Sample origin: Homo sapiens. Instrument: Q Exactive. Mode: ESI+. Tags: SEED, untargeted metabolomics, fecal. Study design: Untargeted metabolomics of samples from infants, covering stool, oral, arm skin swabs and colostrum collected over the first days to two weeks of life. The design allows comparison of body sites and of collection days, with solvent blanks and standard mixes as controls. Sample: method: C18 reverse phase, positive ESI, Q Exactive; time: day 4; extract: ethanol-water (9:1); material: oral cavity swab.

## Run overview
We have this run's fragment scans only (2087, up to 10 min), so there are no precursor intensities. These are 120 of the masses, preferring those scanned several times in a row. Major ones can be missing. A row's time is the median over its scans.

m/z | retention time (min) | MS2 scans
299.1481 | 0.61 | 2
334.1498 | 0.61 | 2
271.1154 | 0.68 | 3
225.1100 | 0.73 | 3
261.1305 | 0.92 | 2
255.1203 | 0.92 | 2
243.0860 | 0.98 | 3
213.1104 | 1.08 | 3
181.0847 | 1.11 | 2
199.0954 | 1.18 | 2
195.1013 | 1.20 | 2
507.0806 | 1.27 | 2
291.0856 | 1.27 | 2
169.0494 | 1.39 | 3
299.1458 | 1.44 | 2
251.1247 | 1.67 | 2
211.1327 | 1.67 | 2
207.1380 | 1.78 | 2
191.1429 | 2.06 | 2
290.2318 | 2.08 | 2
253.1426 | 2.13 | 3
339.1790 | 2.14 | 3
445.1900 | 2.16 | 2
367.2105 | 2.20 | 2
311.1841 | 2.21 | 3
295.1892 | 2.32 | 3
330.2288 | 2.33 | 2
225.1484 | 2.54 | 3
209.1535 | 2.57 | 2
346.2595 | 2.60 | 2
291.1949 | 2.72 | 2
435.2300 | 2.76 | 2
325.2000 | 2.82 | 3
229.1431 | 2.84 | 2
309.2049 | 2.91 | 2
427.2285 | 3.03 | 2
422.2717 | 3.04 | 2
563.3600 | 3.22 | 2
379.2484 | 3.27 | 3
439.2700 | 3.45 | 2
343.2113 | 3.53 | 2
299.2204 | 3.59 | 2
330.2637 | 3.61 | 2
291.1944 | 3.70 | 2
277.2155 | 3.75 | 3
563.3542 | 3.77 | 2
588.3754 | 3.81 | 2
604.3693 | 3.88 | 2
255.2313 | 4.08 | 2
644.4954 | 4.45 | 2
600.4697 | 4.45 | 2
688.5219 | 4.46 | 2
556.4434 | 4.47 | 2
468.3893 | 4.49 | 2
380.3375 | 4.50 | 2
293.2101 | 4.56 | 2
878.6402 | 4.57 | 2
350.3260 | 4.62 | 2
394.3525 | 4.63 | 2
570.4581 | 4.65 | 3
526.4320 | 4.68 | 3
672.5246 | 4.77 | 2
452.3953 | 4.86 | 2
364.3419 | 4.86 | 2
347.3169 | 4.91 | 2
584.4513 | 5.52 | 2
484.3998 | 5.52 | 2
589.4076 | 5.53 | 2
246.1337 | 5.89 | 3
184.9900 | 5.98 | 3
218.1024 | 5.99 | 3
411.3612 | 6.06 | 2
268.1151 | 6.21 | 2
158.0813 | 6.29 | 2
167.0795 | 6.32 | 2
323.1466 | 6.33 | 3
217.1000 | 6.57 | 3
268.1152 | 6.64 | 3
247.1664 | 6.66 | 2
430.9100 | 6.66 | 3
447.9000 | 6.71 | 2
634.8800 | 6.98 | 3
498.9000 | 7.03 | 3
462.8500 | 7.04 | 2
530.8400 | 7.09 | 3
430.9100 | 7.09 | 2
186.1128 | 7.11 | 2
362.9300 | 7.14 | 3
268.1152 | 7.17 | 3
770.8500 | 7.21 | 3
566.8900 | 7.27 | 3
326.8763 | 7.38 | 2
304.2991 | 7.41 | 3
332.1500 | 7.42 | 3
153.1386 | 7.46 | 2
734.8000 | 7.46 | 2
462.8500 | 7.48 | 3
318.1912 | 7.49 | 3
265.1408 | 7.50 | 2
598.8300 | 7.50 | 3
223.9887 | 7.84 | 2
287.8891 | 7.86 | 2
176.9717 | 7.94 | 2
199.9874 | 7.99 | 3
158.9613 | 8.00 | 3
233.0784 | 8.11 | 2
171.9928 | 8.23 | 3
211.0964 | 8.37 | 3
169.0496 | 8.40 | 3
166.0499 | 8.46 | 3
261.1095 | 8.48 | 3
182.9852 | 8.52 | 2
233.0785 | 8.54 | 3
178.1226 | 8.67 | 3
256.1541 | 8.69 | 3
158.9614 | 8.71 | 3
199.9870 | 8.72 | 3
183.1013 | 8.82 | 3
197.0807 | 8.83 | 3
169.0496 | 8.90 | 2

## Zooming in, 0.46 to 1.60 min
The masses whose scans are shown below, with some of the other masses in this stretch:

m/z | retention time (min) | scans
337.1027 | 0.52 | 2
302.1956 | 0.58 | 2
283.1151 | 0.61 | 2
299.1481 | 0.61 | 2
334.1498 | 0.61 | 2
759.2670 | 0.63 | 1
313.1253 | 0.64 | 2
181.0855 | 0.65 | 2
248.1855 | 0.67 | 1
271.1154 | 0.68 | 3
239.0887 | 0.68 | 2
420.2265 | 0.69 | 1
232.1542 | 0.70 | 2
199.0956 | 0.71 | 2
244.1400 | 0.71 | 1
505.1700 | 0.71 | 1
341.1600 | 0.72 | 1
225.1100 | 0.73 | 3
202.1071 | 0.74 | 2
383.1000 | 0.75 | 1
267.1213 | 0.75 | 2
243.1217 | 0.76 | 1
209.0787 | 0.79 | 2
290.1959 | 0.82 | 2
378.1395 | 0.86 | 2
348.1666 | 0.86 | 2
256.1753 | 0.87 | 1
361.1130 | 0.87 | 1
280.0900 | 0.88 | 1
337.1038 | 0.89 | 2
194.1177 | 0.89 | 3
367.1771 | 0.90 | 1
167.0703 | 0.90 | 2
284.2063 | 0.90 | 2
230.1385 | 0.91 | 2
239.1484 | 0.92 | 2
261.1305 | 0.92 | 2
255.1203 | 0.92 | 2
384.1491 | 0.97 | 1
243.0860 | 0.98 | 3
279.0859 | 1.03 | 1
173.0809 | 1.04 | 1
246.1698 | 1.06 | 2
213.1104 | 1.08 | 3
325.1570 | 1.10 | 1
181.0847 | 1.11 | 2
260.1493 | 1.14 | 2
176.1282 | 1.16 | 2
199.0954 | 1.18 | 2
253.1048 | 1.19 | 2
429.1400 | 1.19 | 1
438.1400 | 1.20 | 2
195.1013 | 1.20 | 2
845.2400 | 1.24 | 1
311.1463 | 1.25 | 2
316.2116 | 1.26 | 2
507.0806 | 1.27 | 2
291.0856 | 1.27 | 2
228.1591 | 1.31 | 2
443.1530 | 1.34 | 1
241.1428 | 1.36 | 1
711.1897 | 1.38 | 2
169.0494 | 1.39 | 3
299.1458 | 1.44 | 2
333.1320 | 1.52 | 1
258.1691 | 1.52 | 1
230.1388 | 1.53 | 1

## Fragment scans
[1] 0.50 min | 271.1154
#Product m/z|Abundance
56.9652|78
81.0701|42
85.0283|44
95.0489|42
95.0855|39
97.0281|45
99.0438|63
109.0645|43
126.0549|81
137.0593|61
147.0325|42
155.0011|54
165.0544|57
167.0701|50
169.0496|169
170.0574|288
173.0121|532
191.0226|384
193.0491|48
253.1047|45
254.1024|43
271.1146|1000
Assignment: Best ion formula, uncertain: C11H20NaO6+. This scan alone may not settle the call.

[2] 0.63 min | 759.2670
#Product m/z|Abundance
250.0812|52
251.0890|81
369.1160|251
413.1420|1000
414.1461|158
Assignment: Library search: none. No formula scored well.

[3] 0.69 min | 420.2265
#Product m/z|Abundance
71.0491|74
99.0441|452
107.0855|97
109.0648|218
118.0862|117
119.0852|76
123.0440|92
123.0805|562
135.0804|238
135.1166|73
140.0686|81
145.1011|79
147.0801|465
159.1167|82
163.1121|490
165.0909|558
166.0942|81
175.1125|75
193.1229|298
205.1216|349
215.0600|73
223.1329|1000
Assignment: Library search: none. Candidate ion formulas, none certain: C25H30N3O3+ 0.08. Small ions: 163.1121 C11H15O+, 159.1167 C12H15+, 145.1011 C11H13+, 135.1166 C10H15+, 119.0852 C9H11+, 118.0862 C5H12NO2+, 107.0855 C8H11+.

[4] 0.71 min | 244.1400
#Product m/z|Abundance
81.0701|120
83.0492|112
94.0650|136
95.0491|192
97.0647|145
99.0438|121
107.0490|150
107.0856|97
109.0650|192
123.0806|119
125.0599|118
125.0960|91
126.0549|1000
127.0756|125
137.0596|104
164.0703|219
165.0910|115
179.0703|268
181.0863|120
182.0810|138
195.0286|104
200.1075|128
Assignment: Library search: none. No formula scored well. Small ions: 94.0650 C6H8N+.

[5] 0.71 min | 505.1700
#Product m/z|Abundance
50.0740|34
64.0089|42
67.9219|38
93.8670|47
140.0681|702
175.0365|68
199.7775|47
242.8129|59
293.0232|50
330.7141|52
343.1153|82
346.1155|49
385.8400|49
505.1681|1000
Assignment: Best ion formula, uncertain: C23H30NaO11+. This scan alone may not settle the call.

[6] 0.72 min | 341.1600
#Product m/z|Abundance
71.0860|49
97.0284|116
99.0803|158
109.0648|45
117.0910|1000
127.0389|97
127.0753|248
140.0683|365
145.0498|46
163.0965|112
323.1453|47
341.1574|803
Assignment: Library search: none. Candidate ion formulas, none certain: C18H21N4O3+ 0.33.

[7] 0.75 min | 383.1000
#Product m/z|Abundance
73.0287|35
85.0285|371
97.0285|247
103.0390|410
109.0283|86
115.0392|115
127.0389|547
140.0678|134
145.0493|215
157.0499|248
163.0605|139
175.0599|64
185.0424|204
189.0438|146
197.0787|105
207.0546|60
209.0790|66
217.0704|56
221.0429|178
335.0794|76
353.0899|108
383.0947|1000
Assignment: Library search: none. No formula scored well. Neutral losses: CH2O to 353.0899. Small ions: 115.0392 C5H7O3+, 103.0390 C4H7O3+, 85.0285 C4H5O2+, 73.0287 C3H5O2+.

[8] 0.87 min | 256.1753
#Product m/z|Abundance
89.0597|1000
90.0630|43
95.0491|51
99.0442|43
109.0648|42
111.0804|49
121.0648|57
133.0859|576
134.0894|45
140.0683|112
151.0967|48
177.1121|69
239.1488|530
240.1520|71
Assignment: [M+NH4]+ of C10H22O6, probably pentaethylene glycol, OCCOCCOCCOCCOCCO. Confidence 0.80. Likely class: Organooxygen compounds.
Peak formulas, by exact mass:
89.0597: C4H9O2+ from *CCOCCO
95.0491: C6H7O+
99.0442: C5H7O2+
109.0648: C7H9O+
111.0804: C7H11O+
121.0648: C8H9O+
151.0967: C6H15O4+ from *OCCOCCOCCO
177.1121: C8H17O4+ from *CCOCCOCCOCCO
239.1488: C10H23O6+
Candidates for C10H22O6 [M+NH4]+, with the chance of each:
pentaethylene glycol, OCCOCCOCCOCCOCCO, p=80%
none of these, p=20%

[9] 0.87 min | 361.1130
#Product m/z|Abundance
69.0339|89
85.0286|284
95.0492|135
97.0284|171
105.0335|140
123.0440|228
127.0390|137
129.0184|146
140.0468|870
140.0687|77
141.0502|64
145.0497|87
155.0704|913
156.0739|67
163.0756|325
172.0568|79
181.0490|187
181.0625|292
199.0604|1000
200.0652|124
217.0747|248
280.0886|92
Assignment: Best ion formula, uncertain: C15H21O10+. Confidence 0.74.
Peak formulas, by exact mass:
69.0339: C4H5O+
85.0286: C4H5O2+
95.0492: C6H7O+
97.0284: C5H5O2+
105.0335: C7H5O+
123.0440: C7H7O2+
127.0390: C6H7O3+
129.0184: C5H5O4+
140.0468: C7H8O3+•
145.0497: C6H9O4+
155.0704: C8H11O3+
163.0756: C10H11O2+
181.0490: C9H9O4+
199.0604: C9H11O5+

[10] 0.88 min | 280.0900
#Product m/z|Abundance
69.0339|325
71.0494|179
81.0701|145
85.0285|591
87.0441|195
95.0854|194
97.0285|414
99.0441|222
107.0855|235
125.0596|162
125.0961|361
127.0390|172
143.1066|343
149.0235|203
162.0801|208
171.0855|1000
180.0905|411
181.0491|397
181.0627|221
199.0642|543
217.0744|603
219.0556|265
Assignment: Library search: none. No formula scored well. Small ions: 87.0441 C4H7O2+, 85.0285 C4H5O2+, 69.0339 C4H5O+.

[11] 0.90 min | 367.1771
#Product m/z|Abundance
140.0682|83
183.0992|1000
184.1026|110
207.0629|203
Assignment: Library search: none. Candidate ion formulas, none certain: C20H23N4O3+ 0.10.

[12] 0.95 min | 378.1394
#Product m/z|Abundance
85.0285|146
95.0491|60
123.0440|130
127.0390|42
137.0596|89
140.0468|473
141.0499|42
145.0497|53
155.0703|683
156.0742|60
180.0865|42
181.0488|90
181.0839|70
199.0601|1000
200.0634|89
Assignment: Glucosyringic acid, COc1cc(C(=O)O)cc(OC)c1OC1OC(CO)C(O)C(O)C1O or a close isomer (C15H20O10, [M+NH4]+). Confidence 0.94. Likely class: Tannins.
Peak formulas, by exact mass:
85.0285: C4H5O2+
95.0491: C6H7O+
123.0440: C7H7O2+
127.0390: C6H7O3+
137.0596: C8H9O2+
140.0468: C7H8O3+•
145.0497: C6H9O4+
155.0703: C8H11O3+
180.0865: C6H14NO5+
181.0488: C9H9O4+
199.0601: C9H11O5+
Candidates for C15H20O10 [M+NH4]+, with the chance of each:
Glucosyringic acid, COc1cc(C(=O)O)cc(OC)c1OC1OC(CO)C(O)C(O)C1O, p=40%
Benzoic acid + 1O, 2MeO, O-Hex, COc1cc(C(=O)OC2OC(CO)C(O)C(O)C2O)cc(OC)c1O, p=12%
none of these, p=48%

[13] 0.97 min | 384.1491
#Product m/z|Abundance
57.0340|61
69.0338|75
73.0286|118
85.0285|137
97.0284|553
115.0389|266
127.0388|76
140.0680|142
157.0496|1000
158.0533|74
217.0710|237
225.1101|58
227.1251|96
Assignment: Ion C14H26NO11+, likely [M+NH4]+ of C14H22O11; structure open. Confidence 0.99. Likely class: Organooxygen compounds.
Peak formulas, by exact mass:
57.0340: C3H5O+
69.0338: C4H5O+
73.0286: C3H5O2+
85.0285: C4H5O2+
97.0284: C5H5O2+
115.0389: C5H7O3+
127.0388: C6H7O3+
157.0496: C7H9O4+
217.0710: C9H13O6+

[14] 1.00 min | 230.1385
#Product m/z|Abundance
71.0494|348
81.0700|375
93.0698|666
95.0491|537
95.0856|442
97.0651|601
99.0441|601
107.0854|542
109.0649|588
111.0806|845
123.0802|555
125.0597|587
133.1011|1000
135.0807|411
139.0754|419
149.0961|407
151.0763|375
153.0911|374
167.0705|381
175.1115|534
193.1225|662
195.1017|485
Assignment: Ion formula C11H20NO4+; adduct and structure open. Confidence 1.00.
Peak formulas, by exact mass:
71.0494: C4H7O+
81.0700: C6H9+
93.0698: C7H9+
95.0491: C6H7O+
95.0856: C7H11+
97.0651: C6H9O+
99.0441: C5H7O2+
107.0854: C8H11+
109.0649: C7H9O+
111.0806: C7H11O+
125.0597: C7H9O2+
139.0754: C8H11O2+
149.0961: C10H13O+
151.0763: C9H11O2+
153.0911: C9H13O2+
167.0705: C9H11O3+
195.1017: C11H15O3+

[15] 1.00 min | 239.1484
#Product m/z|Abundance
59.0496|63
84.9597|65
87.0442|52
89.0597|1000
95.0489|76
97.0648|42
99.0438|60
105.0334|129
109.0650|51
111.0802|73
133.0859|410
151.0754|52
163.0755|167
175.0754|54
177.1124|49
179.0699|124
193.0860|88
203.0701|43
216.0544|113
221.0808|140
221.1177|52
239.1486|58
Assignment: Comes out with scan 8, and together they fit one molecule, C10H22O6, as [M+NH4]+ there and [M+H]+ here. That would make the ion C10H23O6+.
Peak formulas, by exact mass:
59.0496: C3H7O+
87.0442: C4H7O2+
89.0597: C4H9O2+
95.0489: C6H7O+
97.0648: C6H9O+
99.0438: C5H7O2+
105.0334: C7H5O+
109.0650: C7H9O+
111.0802: C7H11O+
151.0754: C9H11O2+
177.1124: C8H17O4+
239.1486: C10H23O6+ (precursor)

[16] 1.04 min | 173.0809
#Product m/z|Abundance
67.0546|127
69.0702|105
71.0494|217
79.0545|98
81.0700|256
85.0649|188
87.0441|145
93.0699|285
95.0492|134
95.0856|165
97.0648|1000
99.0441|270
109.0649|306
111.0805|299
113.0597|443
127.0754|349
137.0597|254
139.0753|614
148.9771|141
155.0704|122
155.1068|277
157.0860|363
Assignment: Ion formula C8H13O4+; adduct and structure open. Confidence 0.99.
Peak formulas, by exact mass:
67.0546: C5H7+
69.0702: C5H9+
71.0494: C4H7O+
79.0545: C6H7+
81.0700: C6H9+
85.0649: C5H9O+
87.0441: C4H7O2+
93.0699: C7H9+
95.0492: C6H7O+
95.0856: C7H11+
97.0648: C6H9O+
99.0441: C5H7O2+
109.0649: C7H9O+
111.0805: C7H11O+
113.0597: C6H9O2+
127.0754: C7H11O2+
137.0597: C8H9O2+
155.0704: C8H11O3+

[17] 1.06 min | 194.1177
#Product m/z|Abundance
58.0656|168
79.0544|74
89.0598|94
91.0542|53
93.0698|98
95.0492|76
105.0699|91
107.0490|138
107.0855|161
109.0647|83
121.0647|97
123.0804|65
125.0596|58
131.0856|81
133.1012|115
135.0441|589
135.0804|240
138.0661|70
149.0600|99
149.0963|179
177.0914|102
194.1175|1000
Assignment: Ion formula C11H16NO2+; adduct and structure open. Confidence 1.00.
Peak formulas, by exact mass:
79.0544: C6H7+
91.0542: C7H7+
93.0698: C7H9+
95.0492: C6H7O+
105.0699: C8H9+
107.0490: C7H7O+
107.0855: C8H11+
109.0647: C7H9O+
121.0647: C8H9O+
125.0596: C7H9O2+
131.0856: C10H11+
135.0441: C8H7O2+
149.0600: C9H9O2+
149.0963: C10H13O+
177.0914: C11H13O2+
194.1175: C11H16NO2+ (precursor)

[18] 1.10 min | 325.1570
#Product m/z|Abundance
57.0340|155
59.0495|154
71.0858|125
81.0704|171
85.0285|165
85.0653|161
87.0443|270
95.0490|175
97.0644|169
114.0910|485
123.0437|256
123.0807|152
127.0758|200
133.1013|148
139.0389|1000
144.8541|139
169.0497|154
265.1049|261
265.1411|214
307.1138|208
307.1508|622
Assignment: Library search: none. No formula scored well. Small ions: 127.0758 C7H11O2+, 87.0443 C4H7O2+, 85.0653 C5H9O+, 85.0285 C4H5O2+, 81.0704 C6H9+, 71.0858 C5H11+, 59.0495 C3H7O+, 57.0340 C3H5O+.

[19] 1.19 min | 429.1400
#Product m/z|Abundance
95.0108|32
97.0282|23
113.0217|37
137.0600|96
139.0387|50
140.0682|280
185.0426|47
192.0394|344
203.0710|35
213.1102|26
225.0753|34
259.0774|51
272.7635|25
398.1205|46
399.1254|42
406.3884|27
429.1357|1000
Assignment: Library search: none. Candidate ion formulas, none certain: C20H21N4O7+ 0.15.

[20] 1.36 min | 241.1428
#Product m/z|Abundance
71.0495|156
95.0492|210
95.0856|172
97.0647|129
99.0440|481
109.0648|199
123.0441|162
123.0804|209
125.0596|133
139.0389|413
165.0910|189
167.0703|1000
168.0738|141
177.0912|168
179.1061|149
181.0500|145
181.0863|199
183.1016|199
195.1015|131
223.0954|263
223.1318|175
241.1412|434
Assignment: Best ion formula, uncertain: C13H21O4+. The call may need more than this one scan. Confidence 0.64.
Peak formulas, by exact mass:
71.0495: C4H7O+
95.0492: C6H7O+
95.0856: C7H11+
97.0647: C6H9O+
99.0440: C5H7O2+
109.0648: C7H9O+
123.0441: C7H7O2+
125.0596: C7H9O2+
139.0389: C7H7O3+
165.0910: C10H13O2+
167.0703: C9H11O3+
177.0912: C11H13O2+
179.1061: C11H15O2+
181.0863: C10H13O3+
183.1016: C10H15O3+
195.1015: C11H15O3+
223.1318: C13H19O3+
241.1412: C13H21O4+ (precursor)

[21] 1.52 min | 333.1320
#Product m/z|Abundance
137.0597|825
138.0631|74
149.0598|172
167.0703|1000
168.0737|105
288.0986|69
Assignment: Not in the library, but it fragments like Epiafzelechin Trimethyl Ether (COc1ccc(C2Oc3cc(OC)cc(OC)c3CC2O)cc1) offset by +15.9949 = +O. Likely C18H20O6, observed as [M+H]+. The scaffold is a hypothesis.
Peak formulas, by exact mass:
137.0597: C8H9O2+
167.0703: C9H11O3+

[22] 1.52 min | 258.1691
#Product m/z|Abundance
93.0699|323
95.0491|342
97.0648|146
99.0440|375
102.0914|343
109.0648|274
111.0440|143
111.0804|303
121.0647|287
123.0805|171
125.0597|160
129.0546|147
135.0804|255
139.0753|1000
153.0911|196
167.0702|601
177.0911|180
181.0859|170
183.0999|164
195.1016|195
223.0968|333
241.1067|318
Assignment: Ion formula C13H24NO4+; adduct and structure open. Confidence 0.92.
Peak formulas, by exact mass:
93.0699: C7H9+
95.0491: C6H7O+
97.0648: C6H9O+
99.0440: C5H7O2+
109.0648: C7H9O+
111.0440: C6H7O2+
111.0804: C7H11O+
121.0647: C8H9O+
125.0597: C7H9O2+
129.0546: C6H9O3+
139.0753: C8H11O2+
153.0911: C9H13O2+
177.0911: C11H13O2+
181.0859: C10H13O3+
195.1016: C11H15O3+

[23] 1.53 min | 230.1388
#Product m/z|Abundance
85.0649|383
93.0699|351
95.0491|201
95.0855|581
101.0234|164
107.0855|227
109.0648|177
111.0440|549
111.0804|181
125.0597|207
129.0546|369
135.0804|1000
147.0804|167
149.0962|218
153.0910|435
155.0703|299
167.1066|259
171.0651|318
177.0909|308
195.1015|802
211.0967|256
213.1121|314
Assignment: Ion C11H20NO4+, likely [M+NH4]+ of C11H16O4; structure open. Confidence 0.99.
Peak formulas, by exact mass:
85.0649: C5H9O+
93.0699: C7H9+
95.0491: C6H7O+
95.0855: C7H11+
101.0234: C4H5O3+
107.0855: C8H11+
109.0648: C7H9O+
111.0440: C6H7O2+
111.0804: C7H11O+
125.0597: C7H9O2+
129.0546: C6H9O3+
147.0804: C10H11O+
149.0962: C10H13O+
153.0910: C9H13O2+
155.0703: C8H11O3+
167.1066: C10H15O2+
171.0651: C8H11O4+
177.0909: C11H13O2+
195.1015: C11H15O3+
213.1121: C11H17O4+

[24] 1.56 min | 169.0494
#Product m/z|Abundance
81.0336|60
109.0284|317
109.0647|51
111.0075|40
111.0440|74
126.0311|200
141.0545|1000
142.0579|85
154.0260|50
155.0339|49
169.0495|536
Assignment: Ion formula C8H9O4+; adduct and structure open. Confidence 1.00.
Peak formulas, by exact mass:
81.0336: C5H5O+
109.0284: C6H5O2+
111.0075: C5H3O3+
111.0440: C6H7O2+
126.0311: C6H6O3+•
141.0545: C7H9O3+
155.0339: C7H7O4+
169.0495: C8H9O4+ (precursor)

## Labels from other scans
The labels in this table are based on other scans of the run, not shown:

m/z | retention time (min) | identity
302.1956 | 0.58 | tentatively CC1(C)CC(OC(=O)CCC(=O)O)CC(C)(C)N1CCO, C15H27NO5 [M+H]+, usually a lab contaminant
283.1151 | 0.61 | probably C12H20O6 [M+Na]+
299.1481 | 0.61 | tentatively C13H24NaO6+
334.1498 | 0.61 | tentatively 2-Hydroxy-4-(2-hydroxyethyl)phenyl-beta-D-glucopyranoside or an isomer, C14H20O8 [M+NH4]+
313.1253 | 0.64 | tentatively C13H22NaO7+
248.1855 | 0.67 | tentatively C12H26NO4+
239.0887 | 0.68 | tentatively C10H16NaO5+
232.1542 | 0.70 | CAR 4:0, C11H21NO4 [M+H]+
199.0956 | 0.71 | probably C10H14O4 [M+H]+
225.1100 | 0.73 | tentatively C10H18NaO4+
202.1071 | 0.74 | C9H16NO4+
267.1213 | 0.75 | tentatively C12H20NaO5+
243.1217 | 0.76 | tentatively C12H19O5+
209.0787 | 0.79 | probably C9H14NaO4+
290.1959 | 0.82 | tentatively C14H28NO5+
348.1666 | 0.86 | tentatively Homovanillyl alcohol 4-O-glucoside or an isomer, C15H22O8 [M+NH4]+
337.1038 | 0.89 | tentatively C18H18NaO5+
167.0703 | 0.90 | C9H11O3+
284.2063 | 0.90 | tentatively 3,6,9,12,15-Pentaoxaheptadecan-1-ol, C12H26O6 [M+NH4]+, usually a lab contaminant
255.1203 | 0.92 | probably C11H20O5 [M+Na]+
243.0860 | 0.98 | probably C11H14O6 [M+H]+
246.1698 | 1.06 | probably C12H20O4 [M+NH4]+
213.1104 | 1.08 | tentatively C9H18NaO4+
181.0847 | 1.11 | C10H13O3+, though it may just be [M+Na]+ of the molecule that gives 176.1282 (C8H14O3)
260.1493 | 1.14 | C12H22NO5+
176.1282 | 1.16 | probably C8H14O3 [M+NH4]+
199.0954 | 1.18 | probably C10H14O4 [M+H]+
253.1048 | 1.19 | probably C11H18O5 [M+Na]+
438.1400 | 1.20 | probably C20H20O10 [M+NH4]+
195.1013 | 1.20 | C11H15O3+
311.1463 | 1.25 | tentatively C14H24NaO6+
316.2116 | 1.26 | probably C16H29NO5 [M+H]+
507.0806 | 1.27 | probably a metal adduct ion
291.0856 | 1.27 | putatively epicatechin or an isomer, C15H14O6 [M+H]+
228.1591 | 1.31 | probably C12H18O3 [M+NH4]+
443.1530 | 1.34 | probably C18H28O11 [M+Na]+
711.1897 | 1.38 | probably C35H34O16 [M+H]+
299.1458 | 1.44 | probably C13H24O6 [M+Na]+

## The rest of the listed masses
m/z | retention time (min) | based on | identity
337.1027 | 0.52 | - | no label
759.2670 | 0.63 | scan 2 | no label
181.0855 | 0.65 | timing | probably [M+H-H2O]+ of the molecule that gives 199.0956 (C10H14O4)
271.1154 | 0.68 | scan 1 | tentatively C11H20NaO6+
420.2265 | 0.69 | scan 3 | no label
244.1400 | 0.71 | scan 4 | no label
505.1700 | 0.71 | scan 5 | tentatively C23H30NaO11+
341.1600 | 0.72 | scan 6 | no label
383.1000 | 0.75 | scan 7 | no label
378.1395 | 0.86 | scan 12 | Glucosyringic acid or an isomer, C15H20O10 [M+NH4]+
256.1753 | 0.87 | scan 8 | likely pentaethylene glycol, C10H22O6 [M+NH4]+, usually a lab contaminant
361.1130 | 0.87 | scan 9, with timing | probably [M+H]+ of the molecule that gives 378.1395 (Glucosyringic acid or an isomer)
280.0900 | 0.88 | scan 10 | no label
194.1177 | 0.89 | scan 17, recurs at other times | C11H16NO2+ (perhaps background, or a peak's tail)
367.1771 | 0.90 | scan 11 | no label
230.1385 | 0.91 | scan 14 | C11H20NO4+
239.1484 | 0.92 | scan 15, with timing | probably [M+H]+ of the molecule that gives 256.1753 (likely pentaethylene glycol), usually a lab contaminant
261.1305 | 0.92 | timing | probably [M+Na]+ of the molecule that gives 256.1753 (likely pentaethylene glycol), usually a lab contaminant
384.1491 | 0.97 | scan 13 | probably C14H22O11 [M+NH4]+
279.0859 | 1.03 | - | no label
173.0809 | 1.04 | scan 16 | C8H13O4+
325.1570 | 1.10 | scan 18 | no label
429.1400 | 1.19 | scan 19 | no label
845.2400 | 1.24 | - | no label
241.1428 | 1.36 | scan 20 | tentatively C13H21O4+
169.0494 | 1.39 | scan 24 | C8H9O4+
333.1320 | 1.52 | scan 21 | probably C18H20O6 [M+H]+
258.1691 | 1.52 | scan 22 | C13H24NO4+
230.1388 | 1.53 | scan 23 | probably C11H16O4 [M+NH4]+

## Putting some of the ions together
- At 0.71 min, 2 masses probably come from one molecule, C10H14O4: 199.0956 [M+H]+ and 181.0855 [M+H-H2O]+.
- At 0.86 min, 2 masses probably come from one molecule, Glucosyringic acid or an isomer (C15H20O10): 378.1395 [M+NH4]+ and 361.1130 [M+H]+.
- At 0.87 min, 3 masses probably come from one molecule, likely pentaethylene glycol (C10H22O6), usually a lab contaminant: 256.1753 [M+NH4]+, 239.1484 [M+H]+ and 261.1305 [M+Na]+.